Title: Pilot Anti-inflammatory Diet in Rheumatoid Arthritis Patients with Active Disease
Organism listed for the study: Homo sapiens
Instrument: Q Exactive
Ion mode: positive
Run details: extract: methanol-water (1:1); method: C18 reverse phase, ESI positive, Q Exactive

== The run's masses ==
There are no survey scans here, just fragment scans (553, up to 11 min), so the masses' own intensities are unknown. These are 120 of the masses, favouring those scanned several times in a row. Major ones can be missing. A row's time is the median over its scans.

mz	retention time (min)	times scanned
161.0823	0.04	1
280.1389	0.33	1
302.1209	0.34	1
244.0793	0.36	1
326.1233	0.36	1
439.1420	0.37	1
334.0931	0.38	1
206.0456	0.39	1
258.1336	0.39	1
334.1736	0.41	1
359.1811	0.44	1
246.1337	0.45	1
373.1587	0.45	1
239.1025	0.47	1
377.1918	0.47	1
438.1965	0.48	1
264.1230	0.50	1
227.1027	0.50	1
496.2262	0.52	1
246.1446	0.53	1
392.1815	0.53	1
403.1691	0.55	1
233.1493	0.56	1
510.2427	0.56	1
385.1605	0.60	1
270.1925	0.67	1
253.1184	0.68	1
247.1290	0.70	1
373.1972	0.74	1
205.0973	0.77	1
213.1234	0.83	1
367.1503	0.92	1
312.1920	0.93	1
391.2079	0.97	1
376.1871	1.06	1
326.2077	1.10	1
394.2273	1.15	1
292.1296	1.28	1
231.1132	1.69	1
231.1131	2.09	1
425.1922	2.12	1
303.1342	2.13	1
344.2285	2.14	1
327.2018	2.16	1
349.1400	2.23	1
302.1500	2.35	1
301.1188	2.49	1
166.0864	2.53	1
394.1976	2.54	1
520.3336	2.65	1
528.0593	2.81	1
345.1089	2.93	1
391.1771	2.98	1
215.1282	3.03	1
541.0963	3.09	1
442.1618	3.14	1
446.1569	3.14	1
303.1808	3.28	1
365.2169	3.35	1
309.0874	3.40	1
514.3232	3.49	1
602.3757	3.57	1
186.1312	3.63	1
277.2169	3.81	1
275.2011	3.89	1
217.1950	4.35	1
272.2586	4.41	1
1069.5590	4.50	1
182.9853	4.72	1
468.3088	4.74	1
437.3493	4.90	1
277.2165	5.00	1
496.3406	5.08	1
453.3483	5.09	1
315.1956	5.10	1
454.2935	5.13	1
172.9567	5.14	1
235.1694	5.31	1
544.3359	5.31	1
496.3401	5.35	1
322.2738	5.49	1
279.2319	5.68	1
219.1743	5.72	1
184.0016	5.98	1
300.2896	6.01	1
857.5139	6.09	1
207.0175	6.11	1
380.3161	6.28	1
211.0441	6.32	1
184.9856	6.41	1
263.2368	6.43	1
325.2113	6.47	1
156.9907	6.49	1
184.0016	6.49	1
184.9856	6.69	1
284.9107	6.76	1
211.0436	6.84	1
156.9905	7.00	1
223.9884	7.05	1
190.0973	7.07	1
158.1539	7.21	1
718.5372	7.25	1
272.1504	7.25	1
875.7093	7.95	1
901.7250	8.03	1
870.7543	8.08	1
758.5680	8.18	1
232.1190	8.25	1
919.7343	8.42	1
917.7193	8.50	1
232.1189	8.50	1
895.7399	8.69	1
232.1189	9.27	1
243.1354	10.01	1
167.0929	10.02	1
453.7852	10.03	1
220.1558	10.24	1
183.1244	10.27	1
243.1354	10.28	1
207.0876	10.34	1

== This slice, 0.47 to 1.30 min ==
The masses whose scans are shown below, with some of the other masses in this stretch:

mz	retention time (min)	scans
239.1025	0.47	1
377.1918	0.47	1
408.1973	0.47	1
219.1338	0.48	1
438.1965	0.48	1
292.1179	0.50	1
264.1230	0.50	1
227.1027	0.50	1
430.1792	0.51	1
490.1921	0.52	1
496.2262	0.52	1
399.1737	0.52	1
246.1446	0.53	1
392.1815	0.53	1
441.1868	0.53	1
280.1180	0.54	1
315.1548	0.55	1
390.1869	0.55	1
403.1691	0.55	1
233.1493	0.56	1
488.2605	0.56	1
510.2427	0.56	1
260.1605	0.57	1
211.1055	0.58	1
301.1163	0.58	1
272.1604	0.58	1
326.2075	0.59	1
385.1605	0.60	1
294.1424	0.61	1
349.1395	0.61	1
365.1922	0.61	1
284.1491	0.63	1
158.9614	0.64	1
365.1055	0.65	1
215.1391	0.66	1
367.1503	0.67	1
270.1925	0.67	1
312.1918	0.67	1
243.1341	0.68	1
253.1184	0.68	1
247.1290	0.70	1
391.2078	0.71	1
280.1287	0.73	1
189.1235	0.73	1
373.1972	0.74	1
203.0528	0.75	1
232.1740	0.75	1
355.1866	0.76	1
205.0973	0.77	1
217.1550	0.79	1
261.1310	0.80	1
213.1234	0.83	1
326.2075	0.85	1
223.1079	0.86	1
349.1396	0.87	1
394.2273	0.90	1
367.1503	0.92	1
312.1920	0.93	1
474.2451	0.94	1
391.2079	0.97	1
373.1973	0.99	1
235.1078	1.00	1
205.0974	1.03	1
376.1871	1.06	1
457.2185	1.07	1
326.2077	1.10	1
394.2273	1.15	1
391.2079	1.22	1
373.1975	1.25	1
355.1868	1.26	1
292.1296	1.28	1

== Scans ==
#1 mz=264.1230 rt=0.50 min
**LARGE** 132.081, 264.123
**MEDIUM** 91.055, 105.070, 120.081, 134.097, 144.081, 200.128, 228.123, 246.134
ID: The ion is C14H18NO4+.
Peak assignments:
- 91.055: C7H7+ (loss of C7H11NO4)
- 105.070: C8H9+ (loss of C6H9NO4)
- 120.081: C8H10N+ (loss of C6H8O4)
- 132.081: C9H10N+ (loss of C5H8O4)
- 134.097: C9H12N+ (loss of C5H6O4)
- 144.081: C10H10N+ (loss of C4H8O4)
- 264.123: C14H18NO4+ precursor

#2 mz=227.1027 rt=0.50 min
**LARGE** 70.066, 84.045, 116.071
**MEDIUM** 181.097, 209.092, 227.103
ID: [M+H]+, C10H14N2O4, O=C1CCC(C(=O)N2CCCC2C(=O)O)N1, PyroGlu-Pro [level 2] Regioisomers cannot be ruled out by MS2. Class: Organic acids and derivatives / Carboxylic acids and derivatives.
Peak assignments:
- 70.066: C4H8N+ pyrrolinium (proline/pyrrolidine immonium)
- 84.045: C4H6NO+ (piece *C1CCC(=O)N1)
- 116.071: C5H10NO2+ (loss of C5H5NO2)
- 181.097: C9H13N2O2+ (loss of CH2O2)
- 209.092: C10H13N2O3+ (loss of H2O)
- 227.103: C10H15N2O4+ precursor

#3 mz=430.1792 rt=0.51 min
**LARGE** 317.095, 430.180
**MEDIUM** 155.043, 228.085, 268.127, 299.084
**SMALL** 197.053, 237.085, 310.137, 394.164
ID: Ion C16H29N3NaO9+, likely [M+Na]+ of C16H29N3O9; structure open. Another ion of the same compound would help confirm this.
Peak assignments:
- 155.043: C4H8N2NaO3+
- 197.053: C6H10N2NaO4+
- 228.085: C8H15NNaO5+
- 237.085: C9H14N2NaO4+ (loss of C7H15NO5)
- 268.127: C10H19N3NaO4+ (loss of C6H10O5)
- 299.084: C10H16N2NaO7+ (loss of C6H13NO2)
- 310.137: C12H21N3NaO5+ (loss of C4H8O4)
- 317.095: C10H18N2NaO8+ (loss of C6H11NO)
- 430.180: C16H29N3NaO9+ precursor

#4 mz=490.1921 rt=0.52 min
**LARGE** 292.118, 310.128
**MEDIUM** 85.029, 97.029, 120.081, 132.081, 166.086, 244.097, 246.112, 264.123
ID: The ion is C21H32NO12+. Likely class: Carboxylic acids and derivatives.
Peak assignments:
- 85.029: C4H5O2+
- 97.029: C5H5O2+
- 120.081: C8H10N+
- 132.081: C9H10N+
- 166.086: C9H12NO2+
- 244.097: C14H14NO3+
- 246.112: C14H16NO3+
- 264.123: C14H18NO4+
- 292.118: C15H18NO5+ (loss of C6H14O7)
- 310.128: C15H20NO6+ (loss of C6H12O6)

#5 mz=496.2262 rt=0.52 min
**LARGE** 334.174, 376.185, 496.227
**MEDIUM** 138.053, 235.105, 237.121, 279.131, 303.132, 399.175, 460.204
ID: Best ion formula, uncertain: C21H35N3NaO9+.
Peak assignments:
- 138.053: C5H9NNaO2+
- 235.105: C10H16N2NaO3+
- 237.121: C10H18N2NaO3+
- 279.131: C12H20N2NaO4+
- 303.132: C14H20N2NaO4+ (loss of C7H15NO5)
- 334.174: C15H25N3NaO4+ (loss of C6H10O5)
- 376.185: C17H27N3NaO5+ (loss of C4H8O4)
- 496.227: C21H35N3NaO9+ precursor

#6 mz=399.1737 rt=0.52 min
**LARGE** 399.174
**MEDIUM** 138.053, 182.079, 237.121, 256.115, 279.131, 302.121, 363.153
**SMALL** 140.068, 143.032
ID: Ion C16H28N2NaO8+, likely [M+Na]+ of C16H28N2O8; structure open. Likely class: Carboxylic acids and derivatives.
Peak assignments:
- 138.053: C5H9NNaO2+
- 140.068: C5H11NNaO2+
- 143.032: C4H8NaO4+
- 182.079: C7H13NNaO3+
- 237.121: C10H18N2NaO3+ (loss of C6H10O5)
- 256.115: C10H19NNaO5+ (loss of C6H9NO3)
- 279.131: C12H20N2NaO4+ (loss of C4H8O4)
- 302.121: C11H21NNaO7+ (loss of C5H7NO)
- 399.174: C16H28N2NaO8+ precursor

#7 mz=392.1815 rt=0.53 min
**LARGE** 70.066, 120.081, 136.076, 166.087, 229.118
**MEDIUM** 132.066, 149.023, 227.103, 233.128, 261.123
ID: Ion C19H26N3O6+, likely [M+H]+ of C19H25N3O6; structure open. Likely class: Carboxylic acids and derivatives.
Peak assignments:
- 70.066: C4H8N+
- 120.081: C8H10N+
- 132.066: C5H10NO3+
- 136.076: C8H10NO+
- 149.023: C8H5O3+
- 166.087: C9H12NO2+
- 227.103: C10H15N2O4+ (loss of C9H11NO2)
- 229.118: C10H17N2O4+ (loss of C9H9NO2)
- 233.128: C13H17N2O2+ (loss of C6H9NO4)
- 261.123: C14H17N2O3+ (loss of C5H9NO3)
Possible structures for C19H25N3O6 [M+H]+ (probability):
- NC(Cc1ccc(O)cc1)C(=O)N1CCCC1C(=O)N1CC(O)CC1C(=O)O (in silico) (0.19)
- something else (0.81)

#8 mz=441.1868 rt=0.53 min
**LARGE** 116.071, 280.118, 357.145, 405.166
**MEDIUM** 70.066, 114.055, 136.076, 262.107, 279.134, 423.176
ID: Ion C20H29N2O9+, likely [M+H]+ of C20H28N2O9; structure open.
Peak assignments:
- 70.066: C4H8N+
- 114.055: C5H8NO2+
- 116.071: C5H10NO2+
- 136.076: C8H10NO+
- 262.107: C14H16NO4+ (loss of C6H13NO5)
- 279.134: C14H19N2O4+ (loss of C6H10O5)
- 280.118: C14H18NO5+ (loss of C6H11NO4)
- 357.145: C19H21N2O5+
- 405.166: C20H25N2O7+ (loss of 2 H2O)
- 423.176: C20H27N2O8+ (loss of H2O)
Possible structures for C20H28N2O9 [M+H]+ (probability):
- O=C(CNC(Cc1ccc(O)cc1)C(=O)N1CCCC1C(=O)O)C(O)C(O)C(O)CO (in silico) (0.09)
- O=C(O)C1CCCN1C(=O)C(Cc1ccc(O)cc1)NCC1(O)OC(CO)C(O)C1O (in silico) (0.05)
- something else (0.86)

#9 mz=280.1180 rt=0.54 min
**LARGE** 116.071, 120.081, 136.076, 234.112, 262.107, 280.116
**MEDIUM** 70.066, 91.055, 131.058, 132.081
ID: The ion is C14H18NO5+. Likely class: Carboxylic acids and derivatives.
Peak assignments:
- 70.066: C4H8N+
- 91.055: C7H7+ (loss of C7H11NO5)
- 116.071: C5H10NO2+ (loss of C9H8O3)
- 120.081: C8H10N+ (loss of C6H8O5)
- 132.081: C9H10N+ (loss of C5H8O5)
- 136.076: C8H10NO+ (loss of C6H8O4)
- 234.112: C13H16NO3+ (loss of CH2O2)
- 262.107: C14H16NO4+ (loss of H2O)
- 280.116: C14H18NO5+ precursor

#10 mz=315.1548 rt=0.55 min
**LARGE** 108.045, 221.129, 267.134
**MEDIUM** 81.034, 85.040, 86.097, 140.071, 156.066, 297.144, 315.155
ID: C14H23N2O6+ fits the precursor's mass; [M+H]+ of C14H22N2O6. Structure not assigned.
Peak assignments:
- 81.034: C5H5O+
- 85.040: C3H5N2O+
- 86.097: C5H12N+
- 108.045: C6H6NO+
- 140.071: C7H10NO2+ (loss of C7H13NO4)
- 156.066: C7H10NO3+ (loss of C7H13NO3)
- 221.129: C12H17N2O2+ (loss of C2H6O4)
- 267.134: C13H19N2O4+ (loss of CH4O2)
- 297.144: C14H21N2O5+ (loss of H2O)
- 315.155: C14H23N2O6+ precursor

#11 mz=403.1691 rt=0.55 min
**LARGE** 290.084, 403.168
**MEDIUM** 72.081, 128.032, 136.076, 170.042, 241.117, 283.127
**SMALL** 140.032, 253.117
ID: Ion C15H28N2NaO9+, likely [M+Na]+ of C15H28N2O9; structure open. Another ion of the same compound would help confirm this.
Peak assignments:
- 72.081: C4H10N+
- 128.032: C3H7NNaO3+
- 136.076: C8H10NO+
- 140.032: C4H7NNaO3+
- 170.042: C5H9NNaO4+
- 241.117: C9H18N2NaO4+ (loss of C6H10O5)
- 253.117: C10H18N2NaO4+ (loss of C5H10O5)
- 283.127: C11H20N2NaO5+ (loss of C4H8O4)
- 290.084: C9H17NNaO8+ (loss of C6H11NO)
- 403.168: C15H28N2NaO9+ precursor

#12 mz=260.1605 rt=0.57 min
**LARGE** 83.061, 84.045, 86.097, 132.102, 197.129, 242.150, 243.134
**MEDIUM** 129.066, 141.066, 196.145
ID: Level 3: related to the [M+H]+ ion of gamma-Glutamylleucine, CC(C)CC(NC(=O)CCC(N)C(=O)O)C(=O)O, with +HN -O (-0.9840 Da). Likely C11H21N3O4, observed as [M+H]+. The link is tentative.
Peak assignments:
- 83.061: C4H7N2+ (loss of C7H15NO4)
- 84.045: C4H6NO+ (loss of C7H16N2O3)
- 86.097: C5H12N+ (loss of C6H10N2O4)
- 129.066: C5H9N2O2+ (loss of C6H13NO2)
- 132.102: C6H14NO2+ (loss of C5H8N2O2)
- 141.066: C6H9N2O2+ (loss of C5H13NO2)
- 197.129: C10H17N2O2+ (loss of CH5NO2)
- 242.150: C11H20N3O3+ (loss of H2O)
- 243.134: C11H19N2O4+ (loss of NH3)

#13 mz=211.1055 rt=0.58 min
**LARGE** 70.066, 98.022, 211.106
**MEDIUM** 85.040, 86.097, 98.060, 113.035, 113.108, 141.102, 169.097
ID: Tentatively Gly-Ile, CCC(C)C(NC(=O)CN)C(=O)O or a related isomer (C8H16N2O3, [M+Na]+). Likely class: Carboxylic acids and derivatives. Another ion of the same compound would help confirm this.
Peak assignments:
- 70.066: C4H8N+ (loss of C4H8NNaO3)
- 85.040: C3H5N2O+ (loss of C5H11NaO2)
- 86.097: C5H12N+ (loss of C3H4NNaO3)
- 98.022: C2H5NNaO2+ (loss of C6H11NO)
- 98.060: C5H8NO+ (loss of C3H8NNaO2)
- 113.035: C4H5N2O2+
- 113.108: C6H13N2+ (loss of C2H3NaO3)
- 141.102: C7H13N2O+ (loss of CH3NaO2)
- 169.097: C8H13N2O2+
- 211.106: C8H16N2NaO3+ precursor

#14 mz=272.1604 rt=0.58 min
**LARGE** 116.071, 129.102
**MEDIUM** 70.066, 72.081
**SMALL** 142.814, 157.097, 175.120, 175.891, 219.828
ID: Ion C12H22N3O4+, likely [M+H]+ of C12H21N3O4; structure open.
Peak assignments:
- 70.066: C4H8N+
- 72.081: C4H10N+
- 116.071: C5H10NO2+ (loss of C7H12N2O2)
- 129.102: C6H13N2O+ (loss of C6H9NO3)
- 157.097: C7H13N2O2+ (loss of C5H9NO2)
Possible structures for C12H21N3O4 [M+H]+ (probability):
- Val-Gly-Pro, CC(C)C(N)C(=O)NCC(=O)N1CCCC1C(=O)O (0.08)
- Gly-Val-Pro, CC(C)C(NC(=O)CN)C(=O)N1CCCC1C(=O)O (0.08)
- something else (0.84)

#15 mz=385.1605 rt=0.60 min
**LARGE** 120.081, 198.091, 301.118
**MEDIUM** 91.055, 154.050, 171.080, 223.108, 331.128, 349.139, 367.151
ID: Ion C17H25N2O8+, likely [M+H]+ of C17H24N2O8; structure open. Likely class: Carboxylic acids and derivatives.
Peak assignments:
- 91.055: C7H7+
- 120.081: C8H10N+
- 154.050: C7H8NO3+
- 171.080: C12H11O+
- 198.091: C13H12NO+
- 223.108: C11H15N2O3+ (loss of C6H10O5)
- 301.118: C16H17N2O4+
- 331.128: C17H19N2O5+ (loss of 3 H2O)
- 349.139: C17H21N2O6+ (loss of 2 H2O)
- 367.151: C17H23N2O7+ (loss of H2O)
Possible structures for C17H24N2O8 [M+H]+ (probability):
- O=C(O)CNC(=O)C(Cc1ccccc1)NCC(=O)C(O)C(O)C(O)CO (in silico) (0.09)
- O=C(O)CNC(=O)C(Cc1ccccc1)NCC1(O)OC(CO)C(O)C1O (in silico) (0.06)
- something else (0.85)

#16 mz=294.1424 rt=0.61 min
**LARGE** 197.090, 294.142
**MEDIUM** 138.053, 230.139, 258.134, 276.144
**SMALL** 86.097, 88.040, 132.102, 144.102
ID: Elutes with scan 14, and the two masses fit one molecule, C12H21N3O4, as [M+H]+ there and [M+Na]+ here. The ion is then C12H21N3NaO4+.
Peak assignments:
- 86.097: C5H12N+
- 88.040: C3H6NO2+
- 132.102: C6H14NO2+ (loss of C6H7N2NaO2)
- 138.053: C5H9NNaO2+ (loss of C7H12N2O2)
- 144.102: C7H14NO2+ (loss of C5H7N2NaO2)
- 197.090: C7H14N2NaO3+ (loss of C5H7NO)
- 230.139: C11H20NO4+ (loss of CHN2Na)
- 294.142: C12H21N3NaO4+ precursor
Possible structures for C12H21N3O4 [M+Na]+ (probability):
- Val-Gly-Pro, CC(C)C(N)C(=O)NCC(=O)N1CCCC1C(=O)O (0.13)
- Gly-Val-Pro, CC(C)C(NC(=O)CN)C(=O)N1CCCC1C(=O)O (0.06)
- something else (0.81)

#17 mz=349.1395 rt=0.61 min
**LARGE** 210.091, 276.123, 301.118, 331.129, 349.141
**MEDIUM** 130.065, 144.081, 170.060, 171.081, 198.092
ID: Elutes with scan 15, and the two masses fit one molecule, C17H24N2O8, as [M+H]+ there and [M+H-2H2O]+ here. That would make the ion C17H21N2O6+.
Peak assignments:
- 130.065: C9H8N+
- 144.081: C10H10N+
- 170.060: C11H8NO+ (loss of C6H13NO5)
- 171.081: C12H11O+ (loss of C5H10N2O5)
- 198.092: C13H12NO+ (loss of C4H9NO5)
- 210.091: C14H12NO+ (loss of C3H9NO5)
- 276.123: C15H18NO4+ (loss of C2H3NO2)
- 301.118: C16H17N2O4+ (loss of CH4O2)
- 331.129: C17H19N2O5+ (loss of H2O)
- 349.141: C17H21N2O6+ precursor

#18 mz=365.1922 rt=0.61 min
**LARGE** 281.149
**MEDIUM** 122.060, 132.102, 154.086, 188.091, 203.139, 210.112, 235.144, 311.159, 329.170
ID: Ion C15H29N2O8+, likely [M+H]+ of C15H28N2O8; structure open. Likely class: Carboxylic acids and derivatives.
Peak assignments:
- 122.060: C7H8NO+
- 132.102: C6H14NO2+
- 154.086: C8H12NO2+
- 188.091: C8H14NO4+ (loss of C7H15NO4)
- 203.139: C9H19N2O3+ (loss of C6H10O5)
- 235.144: C13H19N2O2+
- 281.149: C14H21N2O4+
- 311.159: C15H23N2O5+ (loss of 3 H2O)

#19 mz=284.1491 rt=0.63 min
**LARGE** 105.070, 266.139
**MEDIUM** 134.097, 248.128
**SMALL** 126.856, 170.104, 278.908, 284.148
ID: Ion C14H22NO5+, likely [M+H]+ of C14H21NO5; structure open.
Peak assignments:
- 105.070: C8H9+ (loss of C6H13NO5)
- 134.097: C9H12N+ (loss of C5H10O5)
- 248.128: C14H18NO3+ (loss of 2 H2O)
- 266.139: C14H20NO4+ (loss of H2O)
- 284.148: C14H22NO5+ precursor
Possible structures for C14H21NO5 [M+H]+ (probability):
- 3,4,5,6-tetrahydroxy-2-(2-phenylethylamino)hexanal, O=CC(NCCc1ccccc1)C(O)C(O)C(O)CO (0.14)
- OCC1OC(O)(CNCCc2ccccc2)C(O)C1O (in silico) (0.05)
- OC1COC(O)(CNCCc2ccccc2)C(O)C1O (in silico) (0.05)
- OCC1(O)OC(CNCCc2ccccc2)C(O)C1O (0.03)
- something else (0.73)

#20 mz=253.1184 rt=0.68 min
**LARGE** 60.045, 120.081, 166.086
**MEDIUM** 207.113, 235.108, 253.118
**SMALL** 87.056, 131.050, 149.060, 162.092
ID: [M+H]+ of C12H16N2O4. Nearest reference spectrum Ser-phe, NC(CO)C(=O)NC(Cc1ccccc1)C(=O)O; the fit is partial, so an isomer is as likely. Class: Carboxylic acids and derivatives.
Peak assignments:
- 60.045: C2H6NO+ (loss of C10H11NO3)
- 87.056: C3H7N2O+ (loss of C9H10O3)
- 120.081: C8H10N+ (loss of C4H7NO4)
- 131.050: C9H7O+ (loss of C3H10N2O3)
- 149.060: C9H9O2+ (loss of C3H8N2O2)
- 162.092: C10H12NO+ (loss of C2H5NO3)
- 166.086: C9H12NO2+ (loss of C3H5NO2)
- 207.113: C11H15N2O2+ (loss of CH2O2)
- 235.108: C12H15N2O3+ (loss of H2O)
- 253.118: C12H17N2O4+ precursor

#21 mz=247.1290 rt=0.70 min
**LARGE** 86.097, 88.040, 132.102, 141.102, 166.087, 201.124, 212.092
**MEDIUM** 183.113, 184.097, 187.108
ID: [M+H]+ of aspartylleucine (C10H18N2O5); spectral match. CC(C)CC(NC(=O)C(N)CC(=O)O)C(=O)O Isomers are not excluded. Class: Carboxylic acids and derivatives.
Peak assignments:
- 86.097: C5H12N+ (loss of C5H7NO5)
- 88.040: C3H6NO2+ (loss of C7H13NO3)
- 132.102: C6H14NO2+ (loss of C4H5NO3)
- 141.102: C7H13N2O+ (loss of C3H6O4)
- 166.087: C9H12NO2+
- 183.113: C9H15N2O2+ (loss of CH2O2 + H2O)
- 184.097: C9H14NO3+ (loss of CH5NO2)
- 187.108: C8H15N2O3+ (loss of C2H4O2)
- 201.124: C9H17N2O3+ (loss of CH2O2)
- 212.092: C10H14NO4+ (loss of H2O + NH3)

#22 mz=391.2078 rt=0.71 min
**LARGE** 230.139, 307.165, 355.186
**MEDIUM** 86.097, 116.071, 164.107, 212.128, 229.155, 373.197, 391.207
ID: Ion C17H31N2O8+, likely [M+H]+ of C17H30N2O8; structure open. Likely class: Carboxylic acids and derivatives.
Peak assignments:
- 86.097: C5H12N+
- 116.071: C5H10NO2+
- 164.107: C10H14NO+
- 212.128: C11H18NO3+ (loss of C6H13NO5)
- 229.155: C11H21N2O3+ (loss of C6H10O5)
- 230.139: C11H20NO4+ (loss of C6H11NO4)
- 307.165: C16H23N2O4+
- 355.186: C17H27N2O6+ (loss of 2 H2O)
- 373.197: C17H29N2O7+ (loss of H2O)
- 391.207: C17H31N2O8+ precursor
Possible structures for C17H30N2O8 [M+H]+ (probability):
- CC(C)CC(NCC(=O)C(O)C(O)C(O)CO)C(=O)N1CCCC1C(=O)O (in silico) (0.15)
- something else (0.85)

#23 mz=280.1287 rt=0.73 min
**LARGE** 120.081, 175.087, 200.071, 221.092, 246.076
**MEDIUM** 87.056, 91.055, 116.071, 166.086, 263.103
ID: asparaginyl-phenylalanine, C13H17N3O4, [M+H]+, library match (level 2). SMILES NC(=O)CC(N)C(=O)NC(Cc1ccccc1)C(=O)O. Class: Organic acids and derivatives > Carboxylic acids and derivatives.
Peak assignments:
- 87.056: C3H7N2O+ (loss of C10H11NO3)
- 91.055: C7H7+ benzyl/tropylium
- 120.081: C8H10N+ phenylalanine immonium
- 166.086: C9H12NO2+ (piece *NC(Cc1ccccc1)C(=O)O)
- 175.087: C10H11N2O+ (loss of C3H7NO3)
- 200.071: C12H10NO2+
- 221.092: C11H13N2O3+ (piece *C(N)C(=O)NC(Cc1ccccc1)C(=O)O)
- 263.103: C13H15N2O4+ (loss of NH3)

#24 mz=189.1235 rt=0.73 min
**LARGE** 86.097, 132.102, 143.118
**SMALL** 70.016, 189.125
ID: Ion C8H17N2O3+, likely [M+H]+ of C8H16N2O3; structure open. Likely class: Carboxylic acids and derivatives.
Peak assignments:
- 86.097: C5H12N+ (loss of C3H5NO3)
- 132.102: C6H14NO2+ (loss of C2H3NO)
- 143.118: C7H15N2O+ (loss of CH2O2)
- 189.125: C8H17N2O3+ precursor
Possible structures for C8H16N2O3 [M+H]+ (probability):
- Gly-Ile, CCC(C)C(NC(=O)CN)C(=O)O (0.16)
- Gly-Leu, CC(C)CC(NC(=O)CN)C(=O)O (0.12)
- something else (0.72)

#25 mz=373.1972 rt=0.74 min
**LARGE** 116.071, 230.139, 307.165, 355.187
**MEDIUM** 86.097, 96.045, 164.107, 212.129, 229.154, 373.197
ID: Comes out with scan 22, and together they fit one molecule, C17H30N2O8, as [M+H]+ there and [M+H-H2O]+ here. That would make the ion C17H29N2O7+.
Peak assignments:
- 86.097: C5H12N+
- 96.045: C5H6NO+
- 116.071: C5H10NO2+
- 164.107: C10H14NO+
- 212.129: C11H18NO3+ (loss of C6H11NO4)
- 229.154: C11H21N2O3+ (loss of C6H8O4)
- 230.139: C11H20NO4+ (loss of C6H9NO3)
- 307.165: C16H23N2O4+
- 355.187: C17H27N2O6+ (loss of H2O)
- 373.197: C17H29N2O7+ precursor

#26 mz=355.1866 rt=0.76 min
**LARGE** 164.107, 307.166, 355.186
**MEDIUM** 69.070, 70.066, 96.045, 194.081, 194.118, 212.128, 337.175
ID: Comes out with scan 22, and together they fit one molecule, C17H30N2O8, as [M+H]+ there and [M+H-2H2O]+ here. So this ion is probably C17H27N2O6+.
Peak assignments:
- 69.070: C5H9+
- 70.066: C4H8N+
- 96.045: C5H6NO+
- 164.107: C10H14NO+ (loss of C7H13NO5)
- 194.081: C10H12NO3+ (loss of C7H15NO3)
- 194.118: C11H16NO2+ (loss of C6H11NO4)
- 212.128: C11H18NO3+ (loss of C6H9NO3)
- 307.166: C16H23N2O4+ (loss of CH4O2)
- 337.175: C17H25N2O5+ (loss of H2O)
- 355.186: C17H27N2O6+ precursor

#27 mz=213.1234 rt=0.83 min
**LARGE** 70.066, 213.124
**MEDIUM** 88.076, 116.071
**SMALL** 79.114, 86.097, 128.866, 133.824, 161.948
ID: Tentatively Pro-Pro, O=C(O)C1CCCN1C(=O)C1CCCN1 or a related isomer (C10H16N2O3, [M+H]+). Likely class: Carboxylic acids and derivatives.
Peak assignments:
- 70.066: C4H8N+ (loss of C6H9NO3)
- 86.097: C5H12N+ (loss of C5H5NO3)
- 88.076: C4H10NO+ (loss of C6H7NO2)
- 116.071: C5H10NO2+ (loss of C5H7NO)
- 213.124: C10H17N2O3+ precursor

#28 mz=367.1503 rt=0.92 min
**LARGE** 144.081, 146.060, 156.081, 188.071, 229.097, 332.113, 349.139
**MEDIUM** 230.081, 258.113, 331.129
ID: [M+H]+ of C17H22N2O7. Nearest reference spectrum 1-beta-D-Glucopyranosyl-L-tryptophan, C1(O)C(CO)OC(n2cc(CC(N)C(=O)O)c3ccccc32)C(O)C1O; the fit is partial, so an isomer is as likely. (Nucleosides, nucleotides, and analogues / Nucleoside and nucleotide analogues).
Peak assignments:
- 144.081: C10H10N+
- 146.060: C9H8NO+
- 156.081: C11H10N+
- 188.071: C11H10NO2+ (loss of C6H13NO5)
- 229.097: C13H13N2O2+ (loss of C4H10O5)
- 230.081: C13H12NO3+ (loss of C4H11NO4)
- 258.113: C15H16NO3+ (loss of C2H7NO4)
- 332.113: C17H18NO6+ (loss of H2O + NH3)

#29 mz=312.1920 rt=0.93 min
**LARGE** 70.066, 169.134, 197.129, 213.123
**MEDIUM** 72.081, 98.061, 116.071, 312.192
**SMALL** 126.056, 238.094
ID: Putatively Val-pro-pro (C15H25N3O4, [M+H]+): O=C(C(N)C(C)C)N1CCCC1C(=O)N1CCCC1C(=O)O. Compound class: Polypeptides.
Peak assignments:
- 70.066: C4H8N+ pyrrolinium (proline/pyrrolidine immonium)
- 72.081: C4H10N+ valine immonium
- 116.071: C5H10NO2+ (piece *N1CCCC1C(=O)O)
- 169.134: C9H17N2O+ (piece *C1CCCN1C(=O)C(N)C(C)C)
- 197.129: C10H17N2O2+ (piece *C(=O)C1CCCN1C(=O)C(N)C(C)C)
- 213.123: C10H17N2O3+ (piece *N1CCCC1C(=O)N1CCCC1C(=O)O)
- 312.192: C15H26N3O4+ precursor

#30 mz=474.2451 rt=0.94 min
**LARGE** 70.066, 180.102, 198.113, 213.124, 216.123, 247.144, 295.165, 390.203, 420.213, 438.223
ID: Ion C21H36N3O9+, likely [M+H]+ of C21H35N3O9; structure open.
Peak assignments:
- 70.066: C4H8N+
- 180.102: C10H14NO2+
- 198.113: C10H16NO3+
- 213.124: C10H17N2O3+
- 216.123: C10H18NO4+
- 247.144: C14H19N2O2+
- 295.165: C15H23N2O4+ (loss of C6H13NO5)
- 390.203: C20H28N3O5+
- 420.213: C21H30N3O6+ (loss of 3 H2O)
- 438.223: C21H32N3O7+ (loss of 2 H2O)
Possible structures for C21H35N3O9 [M+H]+ (probability):
- CC(C)C(NCC(=O)C(O)C(O)C(O)CO)C(=O)N1CCCC1C(=O)N1CCCC1C(=O)O (in silico) (0.21)
- something else (0.79)

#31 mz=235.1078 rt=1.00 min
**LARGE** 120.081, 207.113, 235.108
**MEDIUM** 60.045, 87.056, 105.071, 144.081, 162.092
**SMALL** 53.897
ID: Tentatively CYCLO(-PHE-SER), O=C1NC(Cc2ccccc2)C(=O)NC1CO or a related isomer (C12H14N2O3, [M+H]+). Likely class: Carboxylic acids and derivatives.
Peak assignments:
- 60.045: C2H6NO+ (loss of C10H9NO2)
- 87.056: C3H7N2O+ (loss of C9H8O2)
- 105.071: C8H9+ (loss of C4H6N2O3)
- 120.081: C8H10N+ (loss of C4H5NO3)
- 144.081: C10H10N+ (loss of C2H5NO3)
- 162.092: C10H12NO+ (loss of C2H3NO2)
- 207.113: C11H15N2O2+ (loss of CO)
- 235.108: C12H15N2O3+ precursor

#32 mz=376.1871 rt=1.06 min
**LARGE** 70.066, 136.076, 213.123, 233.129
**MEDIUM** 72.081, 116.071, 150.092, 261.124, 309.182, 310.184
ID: Likely Tyr-Pro-Pro, NC(Cc1ccc(O)cc1)C(=O)N1CCCC1C(=O)N1CCCC1C(=O)O or a close isomer (C19H25N3O5, [M+H]+). Likely class: Polypeptides.
Peak assignments:
- 70.066: C4H8N+
- 72.081: C4H10N+
- 116.071: C5H10NO2+
- 136.076: C8H10NO+
- 150.092: C9H12NO+
- 213.123: C10H17N2O3+ (loss of C9H9NO2)
- 233.129: C13H17N2O2+ (loss of C6H9NO3)
- 261.124: C14H17N2O3+ (loss of C5H9NO2)
- 309.182: C16H25N2O4+ (loss of C3HNO)

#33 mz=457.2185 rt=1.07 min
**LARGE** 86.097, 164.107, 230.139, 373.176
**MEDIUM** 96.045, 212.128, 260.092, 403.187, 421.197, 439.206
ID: Ion C21H33N2O9+, likely [M+H]+ of C21H32N2O9; structure open. Likely class: Carboxylic acids and derivatives.
Peak assignments:
- 86.097: C5H12N+
- 96.045: C5H6NO+
- 164.107: C10H14NO+
- 212.128: C11H18NO3+
- 230.139: C11H20NO4+
- 373.176: C20H25N2O5+
- 403.187: C21H27N2O6+ (loss of 3 H2O)
- 421.197: C21H29N2O7+ (loss of 2 H2O)

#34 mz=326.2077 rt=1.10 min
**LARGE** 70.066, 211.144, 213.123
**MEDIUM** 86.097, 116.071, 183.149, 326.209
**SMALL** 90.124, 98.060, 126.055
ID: Tentatively Ile-Pro-Pro, CCC(C)C(N)C(=O)N1CCCC1C(=O)N1CCCC1C(=O)O or a related isomer (C16H27N3O4, [M+H]+). Likely class: Polypeptides.
Peak assignments:
- 70.066: C4H8N+
- 86.097: C5H12N+
- 98.060: C5H8NO+
- 116.071: C5H10NO2+
- 126.055: C6H8NO2+
- 183.149: C10H19N2O+ (loss of C6H9NO3)
- 211.144: C11H19N2O2+ (loss of C5H9NO2)
- 213.123: C10H17N2O3+ (loss of C6H11NO)
- 326.209: C16H28N3O4+ precursor

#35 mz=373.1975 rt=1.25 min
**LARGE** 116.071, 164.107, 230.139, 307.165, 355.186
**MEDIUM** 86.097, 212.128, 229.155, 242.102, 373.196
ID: The ion is C17H29N2O7+. Likely class: Carboxylic acids and derivatives.
Peak assignments:
- 86.097: C5H12N+
- 116.071: C5H10NO2+
- 164.107: C10H14NO+
- 212.128: C11H18NO3+ (loss of C6H11NO4)
- 229.155: C11H21N2O3+ (loss of C6H8O4)
- 230.139: C11H20NO4+ (loss of C6H9NO3)
- 242.102: C11H16NO5+ (loss of C6H13NO2)
- 307.165: C16H23N2O4+
- 355.186: C17H27N2O6+ (loss of H2O)
- 373.196: C17H29N2O7+ precursor

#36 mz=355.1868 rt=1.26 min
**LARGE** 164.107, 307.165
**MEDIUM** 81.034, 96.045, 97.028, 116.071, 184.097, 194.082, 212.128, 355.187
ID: The ion is C17H27N2O6+.
Peak assignments:
- 81.034: C5H5O+
- 96.045: C5H6NO+
- 97.028: C5H5O2+
- 116.071: C5H10NO2+
- 164.107: C10H14NO+ (loss of C7H13NO5)
- 184.097: C9H14NO3+ (loss of C8H13NO3)
- 194.082: C10H12NO3+ (loss of C7H15NO3)
- 212.128: C11H18NO3+ (loss of C6H9NO3)
- 307.165: C16H23N2O4+ (loss of CH4O2)
- 355.187: C17H27N2O6+ precursor
Possible structures for C17H26N2O6 [M+H]+ (probability):
- CC(CC(C)C(=O)N1CCCC1C(=O)O)C(=O)N1CCCC1C(=O)O (0.10)
- CC(C)CC1C(=O)N2CCCC2C2(O)OC(C(=O)O)(C(C)C)C(=O)N12 (0.06)
- something else (0.84)

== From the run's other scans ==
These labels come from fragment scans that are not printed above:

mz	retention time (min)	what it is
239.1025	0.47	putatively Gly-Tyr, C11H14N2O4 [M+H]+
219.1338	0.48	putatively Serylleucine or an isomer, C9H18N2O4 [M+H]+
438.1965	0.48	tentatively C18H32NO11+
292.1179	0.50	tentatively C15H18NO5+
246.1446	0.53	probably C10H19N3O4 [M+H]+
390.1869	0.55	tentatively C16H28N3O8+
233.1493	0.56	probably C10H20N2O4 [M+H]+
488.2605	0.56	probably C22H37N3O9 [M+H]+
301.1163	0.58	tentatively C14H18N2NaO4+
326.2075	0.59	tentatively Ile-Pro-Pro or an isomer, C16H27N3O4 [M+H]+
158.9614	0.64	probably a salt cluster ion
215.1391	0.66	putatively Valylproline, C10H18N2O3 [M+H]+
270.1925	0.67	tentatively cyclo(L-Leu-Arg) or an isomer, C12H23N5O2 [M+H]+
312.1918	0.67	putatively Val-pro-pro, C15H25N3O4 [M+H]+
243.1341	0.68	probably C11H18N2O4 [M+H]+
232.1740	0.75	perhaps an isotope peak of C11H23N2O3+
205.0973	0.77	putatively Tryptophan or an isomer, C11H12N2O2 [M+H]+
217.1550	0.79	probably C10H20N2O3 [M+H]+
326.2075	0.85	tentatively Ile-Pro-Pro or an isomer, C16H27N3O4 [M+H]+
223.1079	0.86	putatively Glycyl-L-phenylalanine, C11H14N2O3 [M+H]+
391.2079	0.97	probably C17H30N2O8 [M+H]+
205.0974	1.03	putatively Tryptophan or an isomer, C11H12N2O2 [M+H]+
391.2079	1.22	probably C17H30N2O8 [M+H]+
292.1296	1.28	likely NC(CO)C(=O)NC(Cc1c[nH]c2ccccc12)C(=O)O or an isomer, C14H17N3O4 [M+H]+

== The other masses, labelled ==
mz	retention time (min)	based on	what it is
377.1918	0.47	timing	probably [M+H]+ of the molecule that gives 399.1737 (C16H28N2O8)
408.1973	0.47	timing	probably [M+H]+ of the molecule that gives 430.1792 (C16H29N3O9)
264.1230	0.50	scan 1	C14H18NO4+
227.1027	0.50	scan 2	putatively PyroGlu-Pro, C10H14N2O4 [M+H]+
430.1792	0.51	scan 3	probably C16H29N3O9 [M+Na]+
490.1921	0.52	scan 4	C21H32NO12+
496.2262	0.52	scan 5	tentatively C21H35N3NaO9+
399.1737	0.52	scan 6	probably C16H28N2O8 [M+Na]+
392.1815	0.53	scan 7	probably C19H25N3O6 [M+H]+
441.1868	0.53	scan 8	probably C20H28N2O9 [M+H]+
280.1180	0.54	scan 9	C14H18NO5+
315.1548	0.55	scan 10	probably C14H22N2O6 [M+H]+
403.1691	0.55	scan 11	probably C15H28N2O9 [M+Na]+
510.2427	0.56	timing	probably [M+Na]+ of the molecule that gives 488.2605 (C22H37N3O9)
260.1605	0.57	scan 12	probably C11H21N3O4 [M+H]+
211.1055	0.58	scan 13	tentatively Gly-Ile or an isomer, C8H16N2O3 [M+Na]+
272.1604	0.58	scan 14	probably C12H21N3O4 [M+H]+
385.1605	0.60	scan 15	probably C17H24N2O8 [M+H]+
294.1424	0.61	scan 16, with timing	probably [M+Na]+ of the molecule that gives 272.1604 (C12H21N3O4)
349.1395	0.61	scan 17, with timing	probably [M+H-2H2O]+ of the molecule that gives 385.1605 (C17H24N2O8)
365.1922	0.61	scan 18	probably C15H28N2O8 [M+H]+
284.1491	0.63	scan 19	probably C14H21NO5 [M+H]+
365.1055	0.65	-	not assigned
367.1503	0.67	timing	probably [M+H-H2O]+ of the molecule that gives 385.1605 (C17H24N2O8)
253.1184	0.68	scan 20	tentatively Ser-phe or an isomer, C12H16N2O4 [M+H]+
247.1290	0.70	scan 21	putatively aspartylleucine or an isomer, C10H18N2O5 [M+H]+
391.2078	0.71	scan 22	probably C17H30N2O8 [M+H]+
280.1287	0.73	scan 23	putatively asparaginyl-phenylalanine, C13H17N3O4 [M+H]+
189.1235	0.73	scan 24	probably C8H16N2O3 [M+H]+
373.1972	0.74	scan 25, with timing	probably [M+H-H2O]+ of the molecule that gives 391.2078 (C17H30N2O8)
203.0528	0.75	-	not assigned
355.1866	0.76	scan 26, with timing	probably [M+H-2H2O]+ of the molecule that gives 391.2078 (C17H30N2O8)
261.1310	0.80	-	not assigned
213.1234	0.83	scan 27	tentatively Pro-Pro or an isomer, C10H16N2O3 [M+H]+
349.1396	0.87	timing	probably [M+H-H2O]+ of the molecule that gives 367.1503 (tentatively 1-beta-D-Glucopyranosyl-L-tryptophan or an isomer)
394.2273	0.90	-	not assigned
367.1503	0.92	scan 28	tentatively 1-beta-D-Glucopyranosyl-L-tryptophan or an isomer, C17H22N2O7 [M+H]+
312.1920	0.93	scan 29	putatively Val-pro-pro, C15H25N3O4 [M+H]+
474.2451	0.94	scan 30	probably C21H35N3O9 [M+H]+
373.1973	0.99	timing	probably [M+H-H2O]+ of the molecule that gives 391.2079 (C17H30N2O8)
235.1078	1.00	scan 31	tentatively CYCLO(-PHE-SER) or an isomer, C12H14N2O3 [M+H]+
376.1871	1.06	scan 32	likely Tyr-Pro-Pro or an isomer, C19H25N3O5 [M+H]+
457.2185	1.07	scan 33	probably C21H32N2O9 [M+H]+
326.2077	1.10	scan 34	tentatively Ile-Pro-Pro or an isomer, C16H27N3O4 [M+H]+
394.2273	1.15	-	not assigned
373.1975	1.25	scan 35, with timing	probably [M+H-H2O]+ of the molecule that gives 391.2079 (C17H30N2O8)
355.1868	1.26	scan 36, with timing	probably [M+H-2H2O]+ of the molecule that gives 391.2079 (C17H30N2O8)

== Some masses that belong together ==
- At 0.51 min, 2 masses probably come from one molecule, C16H29N3O9: 430.1792 [M+Na]+ and 408.1973 [M+H]+.
- At 0.52 min, 2 masses probably come from one molecule, C16H28N2O8: 399.1737 [M+Na]+ and 377.1918 [M+H]+.
- At 0.56 min, 2 masses probably come from one molecule, C22H37N3O9: 488.2605 [M+H]+ and 510.2427 [M+Na]+.
- At 0.58 min, 2 masses probably come from one molecule, C12H21N3O4: 272.1604 [M+H]+ and 294.1424 [M+Na]+.
- At 0.60 min, 3 masses probably come from one molecule, C17H24N2O8: 385.1605 [M+H]+, 367.1503 [M+H-H2O]+ and 349.1395 [M+H-2H2O]+.
- At 0.71 min, 3 masses probably come from one molecule, C17H30N2O8: 391.2078 [M+H]+, 373.1972 [M+H-H2O]+ and 355.1866 [M+H-2H2O]+.
- At 0.92 min, 2 masses probably come from one molecule, tentatively 1-beta-D-Glucopyranosyl-L-tryptophan or an isomer (C17H22N2O7): 367.1503 [M+H]+ and 349.1396 [M+H-H2O]+.
- At 0.97 min, 2 masses probably come from one molecule, C17H30N2O8: 391.2079 [M+H]+ and 373.1973 [M+H-H2O]+.
- At 1.22 min, 3 masses probably come from one molecule, C17H30N2O8: 391.2079 [M+H]+, 373.1975 [M+H-H2O]+ and 355.1868 [M+H-2H2O]+.